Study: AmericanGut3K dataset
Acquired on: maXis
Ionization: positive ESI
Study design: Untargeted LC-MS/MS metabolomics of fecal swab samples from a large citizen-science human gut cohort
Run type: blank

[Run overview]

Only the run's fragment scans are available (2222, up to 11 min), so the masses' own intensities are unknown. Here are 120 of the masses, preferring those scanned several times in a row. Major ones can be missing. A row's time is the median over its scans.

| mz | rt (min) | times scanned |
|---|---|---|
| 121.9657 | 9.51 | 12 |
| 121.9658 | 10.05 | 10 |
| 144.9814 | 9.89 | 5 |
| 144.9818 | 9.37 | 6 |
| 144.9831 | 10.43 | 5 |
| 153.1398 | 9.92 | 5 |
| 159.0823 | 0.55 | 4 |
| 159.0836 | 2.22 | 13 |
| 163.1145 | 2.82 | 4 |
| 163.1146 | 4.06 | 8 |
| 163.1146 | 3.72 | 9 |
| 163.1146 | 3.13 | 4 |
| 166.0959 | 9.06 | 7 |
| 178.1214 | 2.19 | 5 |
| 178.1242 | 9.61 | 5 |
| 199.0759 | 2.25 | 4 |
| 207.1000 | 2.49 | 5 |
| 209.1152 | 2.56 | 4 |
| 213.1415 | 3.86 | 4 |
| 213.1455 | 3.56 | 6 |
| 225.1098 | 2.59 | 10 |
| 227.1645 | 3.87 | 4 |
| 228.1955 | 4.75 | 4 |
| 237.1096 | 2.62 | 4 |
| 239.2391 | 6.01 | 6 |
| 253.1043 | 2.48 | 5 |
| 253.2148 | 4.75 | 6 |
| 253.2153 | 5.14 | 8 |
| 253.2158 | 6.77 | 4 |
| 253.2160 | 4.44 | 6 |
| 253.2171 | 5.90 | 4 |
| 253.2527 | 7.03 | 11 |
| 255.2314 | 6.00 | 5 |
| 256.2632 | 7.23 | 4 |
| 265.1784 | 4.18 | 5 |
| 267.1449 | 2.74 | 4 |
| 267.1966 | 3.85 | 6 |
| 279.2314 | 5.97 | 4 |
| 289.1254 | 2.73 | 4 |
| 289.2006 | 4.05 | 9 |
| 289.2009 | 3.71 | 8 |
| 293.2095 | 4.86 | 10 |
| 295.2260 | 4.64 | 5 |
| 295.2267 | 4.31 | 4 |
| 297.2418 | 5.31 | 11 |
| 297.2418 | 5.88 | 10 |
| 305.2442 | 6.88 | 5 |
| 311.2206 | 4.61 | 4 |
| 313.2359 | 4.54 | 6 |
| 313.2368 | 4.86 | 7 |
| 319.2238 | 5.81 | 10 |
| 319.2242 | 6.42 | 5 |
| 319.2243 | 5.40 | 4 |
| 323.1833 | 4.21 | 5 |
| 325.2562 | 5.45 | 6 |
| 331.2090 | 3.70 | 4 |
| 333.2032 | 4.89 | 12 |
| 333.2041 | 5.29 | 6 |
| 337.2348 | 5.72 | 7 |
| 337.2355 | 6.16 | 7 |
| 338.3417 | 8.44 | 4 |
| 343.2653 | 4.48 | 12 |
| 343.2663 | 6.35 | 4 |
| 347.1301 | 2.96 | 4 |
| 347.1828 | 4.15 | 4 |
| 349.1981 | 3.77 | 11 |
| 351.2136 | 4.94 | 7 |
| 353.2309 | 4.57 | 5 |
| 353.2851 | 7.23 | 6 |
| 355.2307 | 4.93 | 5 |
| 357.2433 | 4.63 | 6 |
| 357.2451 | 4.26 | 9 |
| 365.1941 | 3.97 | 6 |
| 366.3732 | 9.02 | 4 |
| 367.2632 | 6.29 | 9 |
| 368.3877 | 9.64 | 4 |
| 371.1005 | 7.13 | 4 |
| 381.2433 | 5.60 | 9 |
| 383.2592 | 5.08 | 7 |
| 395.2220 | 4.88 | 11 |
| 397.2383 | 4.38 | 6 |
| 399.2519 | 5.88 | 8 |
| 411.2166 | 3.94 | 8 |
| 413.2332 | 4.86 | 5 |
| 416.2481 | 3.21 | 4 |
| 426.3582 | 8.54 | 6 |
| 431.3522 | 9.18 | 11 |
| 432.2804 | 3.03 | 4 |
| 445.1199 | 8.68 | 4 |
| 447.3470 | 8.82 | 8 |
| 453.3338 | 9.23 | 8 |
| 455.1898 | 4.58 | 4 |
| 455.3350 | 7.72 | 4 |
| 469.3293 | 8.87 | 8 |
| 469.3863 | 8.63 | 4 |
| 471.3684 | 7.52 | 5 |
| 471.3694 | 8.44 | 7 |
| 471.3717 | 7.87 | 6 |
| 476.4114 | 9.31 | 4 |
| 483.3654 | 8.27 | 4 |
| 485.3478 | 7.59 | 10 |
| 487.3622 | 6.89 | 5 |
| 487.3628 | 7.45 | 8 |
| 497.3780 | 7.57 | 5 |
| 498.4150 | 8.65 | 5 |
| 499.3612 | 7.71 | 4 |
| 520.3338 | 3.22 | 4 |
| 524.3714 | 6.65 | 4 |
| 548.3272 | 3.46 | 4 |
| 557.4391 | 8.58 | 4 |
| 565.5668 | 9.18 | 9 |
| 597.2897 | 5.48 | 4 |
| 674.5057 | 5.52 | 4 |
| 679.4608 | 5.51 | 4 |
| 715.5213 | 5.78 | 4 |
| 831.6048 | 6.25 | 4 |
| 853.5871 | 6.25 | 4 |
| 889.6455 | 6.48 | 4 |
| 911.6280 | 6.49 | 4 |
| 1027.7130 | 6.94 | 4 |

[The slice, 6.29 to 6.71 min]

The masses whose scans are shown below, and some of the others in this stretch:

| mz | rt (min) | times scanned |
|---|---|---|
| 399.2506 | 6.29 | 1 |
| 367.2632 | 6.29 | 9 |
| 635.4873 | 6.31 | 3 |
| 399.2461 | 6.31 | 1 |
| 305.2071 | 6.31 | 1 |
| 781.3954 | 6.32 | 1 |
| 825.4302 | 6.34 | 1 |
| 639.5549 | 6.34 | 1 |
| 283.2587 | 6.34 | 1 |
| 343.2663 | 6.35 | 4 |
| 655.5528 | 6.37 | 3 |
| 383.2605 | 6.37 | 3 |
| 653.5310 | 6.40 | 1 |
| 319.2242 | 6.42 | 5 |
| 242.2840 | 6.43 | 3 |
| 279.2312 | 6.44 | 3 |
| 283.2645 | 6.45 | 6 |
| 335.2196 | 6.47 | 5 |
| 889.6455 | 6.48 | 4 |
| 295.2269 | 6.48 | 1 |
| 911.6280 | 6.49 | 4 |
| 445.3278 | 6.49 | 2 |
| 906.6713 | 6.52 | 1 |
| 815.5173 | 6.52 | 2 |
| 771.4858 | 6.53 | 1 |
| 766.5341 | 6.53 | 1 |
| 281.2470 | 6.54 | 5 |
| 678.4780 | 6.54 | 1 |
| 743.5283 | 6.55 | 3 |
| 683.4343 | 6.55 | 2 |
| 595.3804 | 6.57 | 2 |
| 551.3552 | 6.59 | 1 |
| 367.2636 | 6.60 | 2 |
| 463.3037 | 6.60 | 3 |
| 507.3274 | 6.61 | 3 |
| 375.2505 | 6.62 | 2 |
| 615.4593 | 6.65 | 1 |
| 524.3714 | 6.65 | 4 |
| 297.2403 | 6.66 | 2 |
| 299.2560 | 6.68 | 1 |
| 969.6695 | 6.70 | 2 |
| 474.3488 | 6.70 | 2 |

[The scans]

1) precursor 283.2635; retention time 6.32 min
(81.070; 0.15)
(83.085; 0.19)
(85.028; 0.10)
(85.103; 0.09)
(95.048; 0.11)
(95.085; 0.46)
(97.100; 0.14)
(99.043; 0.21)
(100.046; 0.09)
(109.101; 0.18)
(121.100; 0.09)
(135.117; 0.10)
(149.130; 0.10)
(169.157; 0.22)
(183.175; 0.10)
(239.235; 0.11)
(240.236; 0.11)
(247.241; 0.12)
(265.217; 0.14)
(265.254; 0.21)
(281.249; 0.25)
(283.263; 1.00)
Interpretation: Composition C18H35O2+; not identified further.
Peaks: 81.070 C6H9+; 83.085 C6H11+; 85.028 C4H5O2+; 95.048 C6H7O+; 95.085 C7H11+; 99.043 C5H7O2+; 109.101 C8H13+; 135.117 C10H15+; 169.157 C11H21O+; 183.175 C12H23O+; 247.241 C18H31+ loss of 2 H2O; 283.263 C18H35O2+ (precursor)

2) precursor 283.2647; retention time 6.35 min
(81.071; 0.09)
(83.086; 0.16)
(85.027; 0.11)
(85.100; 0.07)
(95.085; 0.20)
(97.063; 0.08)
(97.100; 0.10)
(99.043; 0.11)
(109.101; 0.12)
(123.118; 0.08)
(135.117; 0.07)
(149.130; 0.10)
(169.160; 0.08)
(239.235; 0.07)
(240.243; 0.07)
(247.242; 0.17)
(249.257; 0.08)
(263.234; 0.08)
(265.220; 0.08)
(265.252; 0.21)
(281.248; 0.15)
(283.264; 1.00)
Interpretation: Ion formula probably C18H35O2+.
Peaks: 83.086 C6H11+; 85.100 C6H13+; 95.085 C7H11+; 97.100 C7H13+; 99.043 C5H7O2+; 109.101 C8H13+; 135.117 C10H15+; 239.235 C16H31O+ loss of C2H4O; 247.242 C18H31+ loss of 2 H2O; 265.252 C18H33O+ loss of H2O; 283.264 C18H35O2+ (precursor)

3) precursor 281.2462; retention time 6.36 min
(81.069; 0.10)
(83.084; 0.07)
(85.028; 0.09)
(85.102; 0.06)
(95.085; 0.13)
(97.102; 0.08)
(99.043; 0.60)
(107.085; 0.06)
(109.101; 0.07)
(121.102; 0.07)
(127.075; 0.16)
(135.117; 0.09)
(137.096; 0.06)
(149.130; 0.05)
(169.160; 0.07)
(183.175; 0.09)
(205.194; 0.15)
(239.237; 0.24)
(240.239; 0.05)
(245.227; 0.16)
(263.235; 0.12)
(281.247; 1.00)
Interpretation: Composition C18H33O2+; not identified further.
Peaks: 81.069 C6H9+; 83.084 C6H11+; 85.028 C4H5O2+; 85.102 C6H13+; 95.085 C7H11+; 97.102 C7H13+; 99.043 C5H7O2+; 107.085 C8H11+; 109.101 C8H13+; 121.102 C9H13+; 127.075 C7H11O2+; 135.117 C10H15+; 137.096 C9H13O+; 183.175 C12H23O+ loss of C6H10O; 205.194 C15H25+ loss of C3H8O2; 239.237 C16H31O+ loss of C2H2O; 245.227 C18H29+ loss of 2 H2O; 263.235 C18H31O+ loss of H2O; 281.247 C18H33O2+ (precursor)

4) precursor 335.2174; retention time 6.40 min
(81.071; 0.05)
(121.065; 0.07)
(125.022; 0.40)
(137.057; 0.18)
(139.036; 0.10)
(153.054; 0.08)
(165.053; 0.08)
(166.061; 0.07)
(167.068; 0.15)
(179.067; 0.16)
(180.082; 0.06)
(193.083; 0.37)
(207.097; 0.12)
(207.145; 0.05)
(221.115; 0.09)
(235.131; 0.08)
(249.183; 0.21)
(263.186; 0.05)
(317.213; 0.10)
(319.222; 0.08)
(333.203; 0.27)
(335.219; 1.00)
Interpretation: Ion formula probably C18H32NaO4+.
Peaks: 121.065 C8H9O+; 137.057 C6H10NaO2+; 139.036 C5H8NaO3+; 153.054 C8H9O3+; 167.068 C7H12NaO3+; 179.067 C8H12NaO3+; 193.083 C9H14NaO3+; 221.115 C11H18NaO3+; 235.131 C12H20NaO3+; 335.219 C18H32NaO4+ (precursor)

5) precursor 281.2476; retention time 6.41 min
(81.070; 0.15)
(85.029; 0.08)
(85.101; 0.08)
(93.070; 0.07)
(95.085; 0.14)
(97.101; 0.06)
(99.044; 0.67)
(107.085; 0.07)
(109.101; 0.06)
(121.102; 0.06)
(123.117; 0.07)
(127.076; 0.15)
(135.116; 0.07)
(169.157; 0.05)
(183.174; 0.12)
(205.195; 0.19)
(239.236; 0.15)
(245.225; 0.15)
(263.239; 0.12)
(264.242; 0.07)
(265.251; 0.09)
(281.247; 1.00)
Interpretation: Composition C18H33O2+; not identified further.
Peaks: 81.070 C6H9+; 85.029 C4H5O2+; 85.101 C6H13+; 93.070 C7H9+; 95.085 C7H11+; 97.101 C7H13+; 99.044 C5H7O2+; 107.085 C8H11+; 109.101 C8H13+; 121.102 C9H13+; 123.117 C9H15+; 127.076 C7H11O2+; 135.116 C10H15+; 183.174 C12H23O+ loss of C6H10O; 205.195 C15H25+ loss of C3H8O2; 239.236 C16H31O+ loss of C2H2O; 245.225 C18H29+ loss of 2 H2O; 281.247 C18H33O2+ (precursor)

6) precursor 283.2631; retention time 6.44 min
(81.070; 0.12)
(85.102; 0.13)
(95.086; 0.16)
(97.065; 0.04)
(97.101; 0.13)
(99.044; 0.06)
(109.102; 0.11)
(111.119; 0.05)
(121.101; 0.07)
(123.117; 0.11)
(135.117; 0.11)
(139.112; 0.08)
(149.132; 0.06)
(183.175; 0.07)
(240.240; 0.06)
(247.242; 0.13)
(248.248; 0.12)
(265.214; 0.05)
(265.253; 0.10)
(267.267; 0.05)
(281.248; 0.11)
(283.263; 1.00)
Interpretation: Ion C18H35O2+, likely [M+H]+ of C18H34O2; structure open.
Peaks: 81.070 C6H9+; 85.102 C6H13+; 95.086 C7H11+; 97.065 C6H9O+; 97.101 C7H13+; 99.044 C5H7O2+; 109.102 C8H13+; 121.101 C9H13+; 123.117 C9H15+; 135.117 C10H15+; 139.112 C9H15O+; 149.132 C11H17+; 183.175 C12H23O+; 247.242 C18H31+ loss of 2 H2O; 265.253 C18H33O+ loss of H2O; 283.263 C18H35O2+ (precursor)

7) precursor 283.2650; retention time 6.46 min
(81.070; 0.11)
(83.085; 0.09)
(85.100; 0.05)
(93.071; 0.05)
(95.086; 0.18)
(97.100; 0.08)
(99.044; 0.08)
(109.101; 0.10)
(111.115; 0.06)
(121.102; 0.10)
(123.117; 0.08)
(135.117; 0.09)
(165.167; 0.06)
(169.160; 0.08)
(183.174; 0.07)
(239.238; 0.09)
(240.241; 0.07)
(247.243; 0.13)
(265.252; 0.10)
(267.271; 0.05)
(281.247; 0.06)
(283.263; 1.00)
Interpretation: Ion C18H35O2+, likely [M+H]+ of C18H34O2; structure open.
Peaks: 81.070 C6H9+; 83.085 C6H11+; 85.100 C6H13+; 93.071 C7H9+; 95.086 C7H11+; 99.044 C5H7O2+; 109.101 C8H13+; 121.102 C9H13+; 123.117 C9H15+; 135.117 C10H15+; 183.174 C12H23O+; 239.238 C16H31O+ loss of C2H4O; 265.252 C18H33O+ loss of H2O; 283.263 C18H35O2+ (precursor)

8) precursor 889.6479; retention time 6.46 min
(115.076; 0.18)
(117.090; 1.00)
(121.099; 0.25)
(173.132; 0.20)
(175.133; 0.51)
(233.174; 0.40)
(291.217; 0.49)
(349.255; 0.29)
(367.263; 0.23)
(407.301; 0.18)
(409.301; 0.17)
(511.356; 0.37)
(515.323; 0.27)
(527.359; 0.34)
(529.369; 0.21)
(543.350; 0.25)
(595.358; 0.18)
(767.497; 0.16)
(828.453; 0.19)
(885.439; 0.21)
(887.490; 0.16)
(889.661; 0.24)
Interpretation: Ion formula probably C45H93O16+. A better scan would help confirm this.

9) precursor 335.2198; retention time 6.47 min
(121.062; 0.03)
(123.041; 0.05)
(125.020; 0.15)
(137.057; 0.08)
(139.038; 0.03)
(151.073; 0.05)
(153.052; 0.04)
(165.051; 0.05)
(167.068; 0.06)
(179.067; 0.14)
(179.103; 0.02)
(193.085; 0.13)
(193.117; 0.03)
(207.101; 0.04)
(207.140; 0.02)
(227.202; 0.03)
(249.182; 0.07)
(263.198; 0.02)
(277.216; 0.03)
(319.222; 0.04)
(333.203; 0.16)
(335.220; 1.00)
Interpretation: Ion formula probably C18H32NaO4+.
Peaks: 121.062 C6H10NaO+; 123.041 C5H8NaO2+; 125.020 C4H6NaO3+; 137.057 C6H10NaO2+; 139.038 C7H7O3+; 151.073 C7H12NaO2+; 153.052 C6H10NaO3+; 165.051 C7H10NaO3+; 167.068 C7H12NaO3+; 179.067 C8H12NaO3+; 179.103 C9H16NaO2+; 249.182 C14H26NaO2+ loss of C4H6O2; 263.198 C15H28NaO2+ loss of C3H4O2; 277.216 C18H29O2+; 335.220 C18H32NaO4+ (precursor)

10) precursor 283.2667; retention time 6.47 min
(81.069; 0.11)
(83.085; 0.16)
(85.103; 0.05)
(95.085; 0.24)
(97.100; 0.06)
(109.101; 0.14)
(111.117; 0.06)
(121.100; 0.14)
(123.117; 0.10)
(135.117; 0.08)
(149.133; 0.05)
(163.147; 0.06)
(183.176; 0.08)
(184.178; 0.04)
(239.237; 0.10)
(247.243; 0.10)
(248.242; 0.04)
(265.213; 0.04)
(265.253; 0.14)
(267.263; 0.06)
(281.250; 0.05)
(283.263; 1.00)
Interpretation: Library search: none. No confident formula. Small ions: 83.085 C6H11+.

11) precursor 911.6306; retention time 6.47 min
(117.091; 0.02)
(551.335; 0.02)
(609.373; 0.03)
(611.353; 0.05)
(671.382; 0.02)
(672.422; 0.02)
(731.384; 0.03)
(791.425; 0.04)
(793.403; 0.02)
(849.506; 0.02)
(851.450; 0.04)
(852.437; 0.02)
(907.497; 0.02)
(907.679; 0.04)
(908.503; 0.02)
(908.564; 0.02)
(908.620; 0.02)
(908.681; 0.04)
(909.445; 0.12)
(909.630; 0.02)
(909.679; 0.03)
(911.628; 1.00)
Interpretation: Ion formula probably C45H92NaO16+. This ion alone may not settle the call.

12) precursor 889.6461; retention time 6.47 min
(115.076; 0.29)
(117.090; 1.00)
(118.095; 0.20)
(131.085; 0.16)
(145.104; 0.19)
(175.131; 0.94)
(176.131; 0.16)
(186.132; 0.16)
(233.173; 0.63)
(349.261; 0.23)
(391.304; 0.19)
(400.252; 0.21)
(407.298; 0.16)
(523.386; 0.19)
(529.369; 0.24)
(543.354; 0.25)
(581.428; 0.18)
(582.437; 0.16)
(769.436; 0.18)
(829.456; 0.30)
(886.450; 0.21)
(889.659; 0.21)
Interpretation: Ion formula probably C45H93O16+.

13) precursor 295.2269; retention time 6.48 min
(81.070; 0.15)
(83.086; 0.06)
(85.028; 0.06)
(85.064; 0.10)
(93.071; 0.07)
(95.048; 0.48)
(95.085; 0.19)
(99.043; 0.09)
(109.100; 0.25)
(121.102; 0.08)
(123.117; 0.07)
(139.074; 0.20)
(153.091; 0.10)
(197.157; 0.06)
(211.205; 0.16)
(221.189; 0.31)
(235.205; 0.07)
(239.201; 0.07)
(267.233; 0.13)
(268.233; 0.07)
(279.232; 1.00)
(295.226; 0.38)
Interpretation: Composition C18H31O3+; not identified further.
Peaks: 81.070 C6H9+; 83.086 C6H11+; 85.028 C4H5O2+; 85.064 C5H9O+; 95.048 C6H7O+; 95.085 C7H11+; 109.100 C8H13+; 123.117 C9H15+; 139.074 C8H11O2+; 153.091 C9H13O2+; 211.205 C14H27O+ loss of C4H4O2; 221.189 C15H25O+ loss of C3H6O2; 235.205 C16H27O+ loss of C2H4O2; 239.201 C15H27O2+ loss of C3H4O; 267.233 C17H31O2+ loss of CO; 295.226 C18H31O3+ (precursor)

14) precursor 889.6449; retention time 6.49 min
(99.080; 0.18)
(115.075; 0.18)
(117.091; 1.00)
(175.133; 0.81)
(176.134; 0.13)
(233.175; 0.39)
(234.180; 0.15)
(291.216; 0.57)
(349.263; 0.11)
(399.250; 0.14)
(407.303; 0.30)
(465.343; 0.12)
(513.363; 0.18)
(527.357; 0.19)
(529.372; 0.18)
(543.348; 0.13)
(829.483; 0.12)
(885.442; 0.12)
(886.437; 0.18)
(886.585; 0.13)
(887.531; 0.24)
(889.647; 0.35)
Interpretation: Likely CC(O)COC(C)COC(C)COC(C)COC(C)COC(C)COC(C)COC(C)COC(C)COC(C)COC(C)COC(C)COC(C)COC(C)COC(C)CO (C45H92O16, [M+H]+).
Peaks: 99.080 C6H11O+; 115.075 C6H11O2+; 117.091 C6H13O2+; 175.133 C9H19O3+; 233.175 C12H25O4+; 291.216 C15H31O5+; 399.250 C25H35O4+; 465.343 C24H49O8+; 513.363 C25H53O10+; 889.647 C45H93O16+ (precursor)
Possible structures for C45H92O16 [M+H]+ (probability): CC(O)COC(C)COC(C)COC(C)COC(C)COC(C)COC(C)COC(C)COC(C)COC(C)COC(C)COC(C)COC(C)COC(C)COC(C)CO: 71%; something else: 29%

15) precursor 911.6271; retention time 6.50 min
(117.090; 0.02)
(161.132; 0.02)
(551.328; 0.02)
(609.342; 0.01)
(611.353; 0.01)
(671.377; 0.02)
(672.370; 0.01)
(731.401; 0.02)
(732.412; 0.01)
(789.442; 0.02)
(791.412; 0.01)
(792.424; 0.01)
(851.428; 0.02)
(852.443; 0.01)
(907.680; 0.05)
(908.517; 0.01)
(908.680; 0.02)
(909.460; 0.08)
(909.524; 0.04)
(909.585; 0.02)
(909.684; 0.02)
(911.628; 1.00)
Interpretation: Appears at about the same time as scan 14, and the two masses fit one molecule, C45H92O16, as [M+H]+ there and [M+Na]+ here. The ion is then C45H92NaO16+.

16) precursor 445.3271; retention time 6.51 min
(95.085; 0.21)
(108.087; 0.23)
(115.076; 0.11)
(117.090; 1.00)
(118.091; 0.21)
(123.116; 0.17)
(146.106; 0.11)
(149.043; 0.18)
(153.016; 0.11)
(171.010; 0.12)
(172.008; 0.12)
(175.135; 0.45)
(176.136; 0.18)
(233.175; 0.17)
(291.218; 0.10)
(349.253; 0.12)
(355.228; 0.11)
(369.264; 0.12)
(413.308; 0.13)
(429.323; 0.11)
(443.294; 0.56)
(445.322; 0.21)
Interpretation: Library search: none. No confident formula. Small ions: 123.116 C9H15+, 115.076 C6H11O2+, 95.085 C7H11+.

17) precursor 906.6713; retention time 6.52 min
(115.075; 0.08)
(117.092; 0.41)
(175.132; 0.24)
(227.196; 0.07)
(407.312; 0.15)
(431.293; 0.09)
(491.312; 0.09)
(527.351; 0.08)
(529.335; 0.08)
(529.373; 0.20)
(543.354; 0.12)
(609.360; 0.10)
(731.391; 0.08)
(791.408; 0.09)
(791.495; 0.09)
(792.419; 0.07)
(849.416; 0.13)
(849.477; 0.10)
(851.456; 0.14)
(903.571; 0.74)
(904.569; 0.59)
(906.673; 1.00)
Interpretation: Elutes with scan 14, and together they fit one molecule, C45H92O16, as [M+H]+ there and [M+NH4]+ here. The ion is then C45H96NO16+.

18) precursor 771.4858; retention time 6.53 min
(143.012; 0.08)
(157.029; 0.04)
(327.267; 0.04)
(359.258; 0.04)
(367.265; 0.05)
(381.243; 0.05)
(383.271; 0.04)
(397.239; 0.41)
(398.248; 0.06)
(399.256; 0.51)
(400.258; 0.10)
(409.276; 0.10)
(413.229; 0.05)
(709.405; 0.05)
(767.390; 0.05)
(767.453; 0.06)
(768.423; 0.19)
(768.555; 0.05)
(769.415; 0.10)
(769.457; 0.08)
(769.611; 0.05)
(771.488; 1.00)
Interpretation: Ion formula probably C39H72NaO13+. A better scan would help confirm this.
Peaks: 327.267 C23H35O+; 359.258 C23H35O3+; 381.243 C25H33O3+; 397.239 C25H33O4+; 399.256 C18H39O9+; 771.488 C39H72NaO13+ (precursor)

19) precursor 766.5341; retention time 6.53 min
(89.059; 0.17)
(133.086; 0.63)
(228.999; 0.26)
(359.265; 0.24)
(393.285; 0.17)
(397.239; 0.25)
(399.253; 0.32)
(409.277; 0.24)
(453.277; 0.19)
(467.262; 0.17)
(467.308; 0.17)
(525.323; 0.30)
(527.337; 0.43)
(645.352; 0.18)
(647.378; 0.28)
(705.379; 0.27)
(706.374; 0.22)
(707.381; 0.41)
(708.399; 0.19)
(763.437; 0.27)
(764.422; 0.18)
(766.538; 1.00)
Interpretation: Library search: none. No confident formula. Small ions: 133.086 C6H13O3+, 89.059 C4H9O2+.

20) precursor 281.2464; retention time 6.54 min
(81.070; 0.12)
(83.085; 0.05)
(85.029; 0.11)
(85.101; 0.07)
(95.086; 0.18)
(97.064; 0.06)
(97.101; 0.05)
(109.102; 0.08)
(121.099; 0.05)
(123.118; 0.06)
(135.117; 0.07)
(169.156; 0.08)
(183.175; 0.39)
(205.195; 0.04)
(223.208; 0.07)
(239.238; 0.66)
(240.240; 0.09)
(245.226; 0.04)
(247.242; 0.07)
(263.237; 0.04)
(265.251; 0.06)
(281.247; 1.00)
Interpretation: Composition C18H33O2+; not identified further.
Peaks: 81.070 C6H9+; 83.085 C6H11+; 85.029 C4H5O2+; 85.101 C6H13+; 95.086 C7H11+; 97.064 C6H9O+; 97.101 C7H13+; 109.102 C8H13+; 135.117 C10H15+; 205.195 C15H25+ loss of C3H8O2; 239.238 C16H31O+ loss of C2H2O; 245.226 C18H29+ loss of 2 H2O; 263.237 C18H31O+ loss of H2O; 281.247 C18H33O2+ (precursor)

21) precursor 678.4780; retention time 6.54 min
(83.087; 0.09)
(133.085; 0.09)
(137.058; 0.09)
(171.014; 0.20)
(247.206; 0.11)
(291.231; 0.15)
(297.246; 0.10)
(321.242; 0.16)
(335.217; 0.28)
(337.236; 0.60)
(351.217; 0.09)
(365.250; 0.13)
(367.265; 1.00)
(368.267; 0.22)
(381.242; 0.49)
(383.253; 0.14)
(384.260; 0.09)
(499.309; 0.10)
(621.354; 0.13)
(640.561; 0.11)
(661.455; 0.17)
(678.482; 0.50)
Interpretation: Ion formula probably C35H68NO11+. A better scan would help confirm this.
Peaks: 133.085 C6H13O3+; 247.206 C17H27O+; 291.231 C19H31O2+; 321.242 C20H33O3+; 337.236 C20H33O4+; 351.217 C20H31O5+; 367.265 C25H35O2+; 384.260 C17H38NO8+; 499.309 C23H47O11+; 661.455 C35H65O11+ loss of NH3; 678.482 C35H68NO11+ (precursor)
Possible structures for C35H64O11 [M+NH4]+ (probability): CCCCCCCCCc1ccc(OCCOCCOCCOCCOCCOCCOCCOCCOCCOCCO)cc1: 27%; CCCCCCCCCc1ccccc1OCCOCCOCCOCCOCCOCCOCCOCCOCCOCCO: 5%; something else: 68%

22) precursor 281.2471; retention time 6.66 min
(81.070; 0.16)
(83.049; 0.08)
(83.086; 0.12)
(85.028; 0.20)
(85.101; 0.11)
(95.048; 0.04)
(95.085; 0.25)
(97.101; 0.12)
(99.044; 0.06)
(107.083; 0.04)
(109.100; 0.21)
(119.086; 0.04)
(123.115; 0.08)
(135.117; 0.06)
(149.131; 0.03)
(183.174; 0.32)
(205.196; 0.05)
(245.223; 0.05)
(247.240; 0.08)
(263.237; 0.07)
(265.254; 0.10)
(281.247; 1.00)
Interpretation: Composition C18H33O2+; not identified further.
Peaks: 81.070 C6H9+; 83.049 C5H7O+; 83.086 C6H11+; 85.028 C4H5O2+; 85.101 C6H13+; 95.048 C6H7O+; 95.085 C7H11+; 97.101 C7H13+; 99.044 C5H7O2+; 109.100 C8H13+; 119.086 C9H11+; 135.117 C10H15+; 149.131 C11H17+; 183.174 C12H23O+ loss of C6H10O; 263.237 C18H31O+ loss of H2O; 281.247 C18H33O2+ (precursor)

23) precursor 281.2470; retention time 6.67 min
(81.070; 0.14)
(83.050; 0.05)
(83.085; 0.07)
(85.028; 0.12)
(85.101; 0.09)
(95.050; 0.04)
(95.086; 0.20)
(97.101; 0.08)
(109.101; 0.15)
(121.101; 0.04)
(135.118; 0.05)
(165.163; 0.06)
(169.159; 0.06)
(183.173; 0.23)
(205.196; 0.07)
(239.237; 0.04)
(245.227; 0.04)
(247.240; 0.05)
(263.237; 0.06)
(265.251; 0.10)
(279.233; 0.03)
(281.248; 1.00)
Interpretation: Composition C18H33O2+; not identified further.
Peaks: 81.070 C6H9+; 83.050 C5H7O+; 83.085 C6H11+; 85.028 C4H5O2+; 85.101 C6H13+; 95.050 C6H7O+; 95.086 C7H11+; 97.101 C7H13+; 109.101 C8H13+; 121.101 C9H13+; 165.163 C12H21+; 169.159 C11H21O+; 183.173 C12H23O+ loss of C6H10O; 239.237 C16H31O+ loss of C2H2O; 245.227 C18H29+ loss of 2 H2O; 263.237 C18H31O+ loss of H2O; 281.248 C18H33O2+ (precursor)

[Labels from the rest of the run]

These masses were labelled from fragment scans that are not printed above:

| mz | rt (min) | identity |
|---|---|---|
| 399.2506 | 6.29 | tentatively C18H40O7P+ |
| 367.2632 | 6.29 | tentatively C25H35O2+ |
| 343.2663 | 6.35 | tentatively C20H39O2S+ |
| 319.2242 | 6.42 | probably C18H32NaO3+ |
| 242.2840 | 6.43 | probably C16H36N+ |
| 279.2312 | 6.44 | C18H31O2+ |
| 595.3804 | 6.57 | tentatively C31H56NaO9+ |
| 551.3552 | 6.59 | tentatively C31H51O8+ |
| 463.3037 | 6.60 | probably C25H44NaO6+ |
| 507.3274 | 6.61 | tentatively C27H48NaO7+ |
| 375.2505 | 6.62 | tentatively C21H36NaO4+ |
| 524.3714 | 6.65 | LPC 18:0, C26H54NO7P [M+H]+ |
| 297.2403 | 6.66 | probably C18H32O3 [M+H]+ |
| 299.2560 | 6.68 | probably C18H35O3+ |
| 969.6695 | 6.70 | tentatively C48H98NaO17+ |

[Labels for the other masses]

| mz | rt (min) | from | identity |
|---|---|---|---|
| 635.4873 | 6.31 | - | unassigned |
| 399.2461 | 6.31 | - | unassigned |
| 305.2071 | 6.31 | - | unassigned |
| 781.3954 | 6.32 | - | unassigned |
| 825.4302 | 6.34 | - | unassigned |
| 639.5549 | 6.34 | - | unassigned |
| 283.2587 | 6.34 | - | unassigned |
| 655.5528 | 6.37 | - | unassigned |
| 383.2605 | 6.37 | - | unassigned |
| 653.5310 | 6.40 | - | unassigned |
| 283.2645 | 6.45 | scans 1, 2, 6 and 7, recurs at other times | probably C18H34O2 [M+H]+ (perhaps background, or a peak's tail) |
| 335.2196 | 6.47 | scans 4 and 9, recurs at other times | tentatively C18H32NaO4+ (perhaps background, or a peak's tail) |
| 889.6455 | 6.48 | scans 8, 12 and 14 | likely CC(O)COC(C)COC(C)COC(C)COC(C)COC(C)COC(C)COC(C)COC(C)COC(C)COC(C)COC(C)COC(C)COC(C)COC(C)CO, C45H92O16 [M+H]+, usually a lab contaminant |
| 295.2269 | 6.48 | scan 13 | C18H31O3+ |
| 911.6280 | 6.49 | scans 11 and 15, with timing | probably [M+Na]+ of the molecule that gives 889.6455 (C45H92O16), usually a lab contaminant |
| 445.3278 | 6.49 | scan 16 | unassigned |
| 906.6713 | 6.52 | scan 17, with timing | probably [M+NH4]+ of the molecule that gives 889.6455 (C45H92O16), usually a lab contaminant |
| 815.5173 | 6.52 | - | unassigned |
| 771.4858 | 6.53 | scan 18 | tentatively C39H72NaO13+ |
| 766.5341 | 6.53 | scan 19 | unassigned |
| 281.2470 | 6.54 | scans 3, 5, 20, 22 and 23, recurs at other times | C18H33O2+ (perhaps background, or a peak's tail) |
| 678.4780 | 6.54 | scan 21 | tentatively C35H68NO11+ |
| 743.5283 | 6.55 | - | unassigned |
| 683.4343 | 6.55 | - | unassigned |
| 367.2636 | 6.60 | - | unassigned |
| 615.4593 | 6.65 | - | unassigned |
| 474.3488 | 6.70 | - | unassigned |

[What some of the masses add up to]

- At 6.48 min, 3 masses probably come from one molecule, likely CC(O)COC(C)COC(C)COC(C)COC(C)COC(C)COC(C)COC(C)COC(C)COC(C)COC(C)COC(C)COC(C)COC(C)COC(C)CO (C45H92O16), usually a lab contaminant: 889.6455 [M+H]+, 911.6280 [M+Na]+ and 906.6713 [M+NH4]+.